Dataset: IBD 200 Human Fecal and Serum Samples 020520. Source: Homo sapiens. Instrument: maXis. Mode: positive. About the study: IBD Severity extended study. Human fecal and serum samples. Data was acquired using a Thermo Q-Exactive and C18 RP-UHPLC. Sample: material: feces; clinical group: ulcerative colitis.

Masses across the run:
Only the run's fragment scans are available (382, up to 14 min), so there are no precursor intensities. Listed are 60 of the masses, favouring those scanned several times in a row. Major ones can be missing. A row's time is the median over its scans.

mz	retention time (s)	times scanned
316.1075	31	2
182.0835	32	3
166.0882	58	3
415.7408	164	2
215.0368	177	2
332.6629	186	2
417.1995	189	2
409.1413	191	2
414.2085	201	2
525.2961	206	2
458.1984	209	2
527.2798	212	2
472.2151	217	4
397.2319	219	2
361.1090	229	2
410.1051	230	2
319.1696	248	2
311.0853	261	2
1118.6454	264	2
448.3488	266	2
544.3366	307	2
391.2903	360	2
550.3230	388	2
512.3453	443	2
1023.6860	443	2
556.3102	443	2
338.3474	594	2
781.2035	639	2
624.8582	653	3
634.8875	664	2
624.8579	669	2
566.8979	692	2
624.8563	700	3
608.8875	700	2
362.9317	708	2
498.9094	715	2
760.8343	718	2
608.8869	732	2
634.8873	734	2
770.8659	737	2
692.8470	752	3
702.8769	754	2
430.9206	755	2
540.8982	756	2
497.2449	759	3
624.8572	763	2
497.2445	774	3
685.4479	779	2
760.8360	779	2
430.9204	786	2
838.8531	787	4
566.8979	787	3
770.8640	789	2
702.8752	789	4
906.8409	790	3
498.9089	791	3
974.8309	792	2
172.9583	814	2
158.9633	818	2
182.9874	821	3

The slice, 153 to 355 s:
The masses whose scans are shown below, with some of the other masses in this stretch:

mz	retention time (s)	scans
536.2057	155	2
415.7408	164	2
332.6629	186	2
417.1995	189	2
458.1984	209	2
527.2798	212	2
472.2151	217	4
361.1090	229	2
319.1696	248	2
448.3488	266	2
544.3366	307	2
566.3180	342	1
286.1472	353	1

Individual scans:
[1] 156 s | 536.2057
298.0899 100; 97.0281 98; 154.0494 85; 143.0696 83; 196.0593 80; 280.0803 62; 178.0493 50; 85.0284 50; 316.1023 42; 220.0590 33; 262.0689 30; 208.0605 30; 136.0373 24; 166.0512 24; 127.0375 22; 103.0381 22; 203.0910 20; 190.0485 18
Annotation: Tentative composition C22H34NO14+. Confidence 0.65.
Peak formulas, by exact mass: 316.1023 C13H18NO8+; 298.0899 C13H16NO7+; 280.0803 C13H14NO6+; 262.0689 C13H12NO5+; 220.0590 C11H10NO4+; 208.0605 C10H10NO4+; 203.0910 C9H15O5+; 196.0593 C9H10NO4+; 190.0485 C10H8NO3+; 178.0493 C9H8NO3+; 166.0512 C8H8NO3+; 154.0494 C7H8NO3+; 143.0696 C7H11O3+; 127.0375 C6H7O3+; 103.0381 C4H7O3+; 97.0281 C5H5O2+; 85.0284 C4H5O2+

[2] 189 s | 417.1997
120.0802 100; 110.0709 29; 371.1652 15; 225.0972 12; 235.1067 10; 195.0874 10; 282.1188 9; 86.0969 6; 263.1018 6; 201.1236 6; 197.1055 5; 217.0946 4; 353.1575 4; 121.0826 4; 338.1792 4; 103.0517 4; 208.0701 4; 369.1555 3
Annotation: Tentative composition C17H29N4O8+. The call may need more than this one scan. Confidence 0.56.
Peak formulas, by exact mass: 282.1188 C10H20NO8+ (C7H9N3 lost); 235.1067 C12H15N2O3+ (C5H14N2O5 lost); 201.1236 C9H17N2O3+; 120.0802 C8H10N+; 110.0709 C5H8N3+; 103.0517 C3H7N2O2+; 86.0969 C5H12N+

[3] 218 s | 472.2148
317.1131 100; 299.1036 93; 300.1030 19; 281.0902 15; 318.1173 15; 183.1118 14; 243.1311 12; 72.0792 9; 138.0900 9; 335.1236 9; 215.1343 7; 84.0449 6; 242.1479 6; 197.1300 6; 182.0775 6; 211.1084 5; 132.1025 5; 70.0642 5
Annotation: Tentative composition C24H30N3O7+. Confidence 0.51.
Peak formulas, by exact mass: 317.1131 C16H17N2O5+ (C8H13NO2 lost); 281.0902 C16H13N2O3+ (C8H17NO4 lost); 243.1311 C11H19N2O4+; 242.1479 C11H20N3O3+; 211.1084 C10H15N2O3+; 183.1118 C9H15N2O2+; 182.0775 C4H12N3O5+; 138.0900 C8H12NO+; 132.1025 C6H14NO2+; 84.0449 C4H6NO+; 72.0792 C4H10N+; 70.0642 C4H8N+

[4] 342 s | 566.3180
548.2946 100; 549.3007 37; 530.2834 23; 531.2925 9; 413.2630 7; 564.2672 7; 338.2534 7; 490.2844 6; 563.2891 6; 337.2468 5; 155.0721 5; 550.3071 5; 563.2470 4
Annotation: C31H45NNaO7+; most likely C31H45NO7 as [M+Na]+. No structure assigned. Confidence 0.79.
Peak formulas, by exact mass: 548.2946 C31H43NNaO6+ (H2O lost); 490.2844 C27H40NO7+ (C4H5Na lost); 413.2630 C24H38NaO4+ (C7H7NO3 lost); 338.2534 C16H36NO6+; 337.2468 C22H34NaO+
Ranked candidates for C31H45NO7 [M+Na]+: CC(CCC(=O)Nc1ccc(O)c(C(=O)O)c1)C1CCC2C3C(O)CC4CC(O)CCC4(C)C3CC(O)C12C (in silico), p=0.12; CC(CCC(=O)Nc1ccc(C(=O)O)c(O)c1)C1CCC2C3C(O)CC4CC(O)CCC4(C)C3CC(O)C12C (in silico), p=0.04; not listed, p=0.84

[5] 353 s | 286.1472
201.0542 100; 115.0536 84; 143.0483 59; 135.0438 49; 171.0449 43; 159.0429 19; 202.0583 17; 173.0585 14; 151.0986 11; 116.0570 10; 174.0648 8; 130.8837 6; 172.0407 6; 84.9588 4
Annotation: [M+H]+ of C17H19NO3, probably Piperine, O=C(C=CC=Cc1ccc2c(c1)OCO2)N1CCCCC1. Confidence 0.77. Class: Benzodioxoles. This scan alone may not settle the call.
Peak formulas, by exact mass: 201.0542 C12H9O3+ (C5H11N lost); 173.0585 C11H9O2+ (C6H11NO lost); 172.0407 C10H6NO2+ (C7H14O lost); 171.0449 C11H7O2+ (C6H13NO lost); 159.0429 C10H7O2+ (C7H13NO lost); 143.0483 C10H7O+ (C7H13NO2 lost); 135.0438 C8H7O2+ (C9H13NO lost); 115.0536 C9H7+ (C8H13NO3 lost)
Ranked candidates for C17H19NO3 [M+H]+: Piperine, O=C(C=CC=Cc1ccc2c(c1)OCO2)N1CCCCC1, p=0.77; not listed, p=0.23

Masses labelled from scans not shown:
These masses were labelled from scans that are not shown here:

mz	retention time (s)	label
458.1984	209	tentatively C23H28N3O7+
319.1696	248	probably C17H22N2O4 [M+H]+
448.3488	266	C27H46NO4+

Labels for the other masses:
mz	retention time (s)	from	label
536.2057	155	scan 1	tentatively C22H34NO14+
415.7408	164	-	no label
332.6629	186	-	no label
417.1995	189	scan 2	tentatively C17H29N4O8+
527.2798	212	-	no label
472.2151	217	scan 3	tentatively C24H30N3O7+
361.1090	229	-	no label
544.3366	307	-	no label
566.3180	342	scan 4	probably C31H45NO7 [M+Na]+
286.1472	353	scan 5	likely Piperine, C17H19NO3 [M+H]+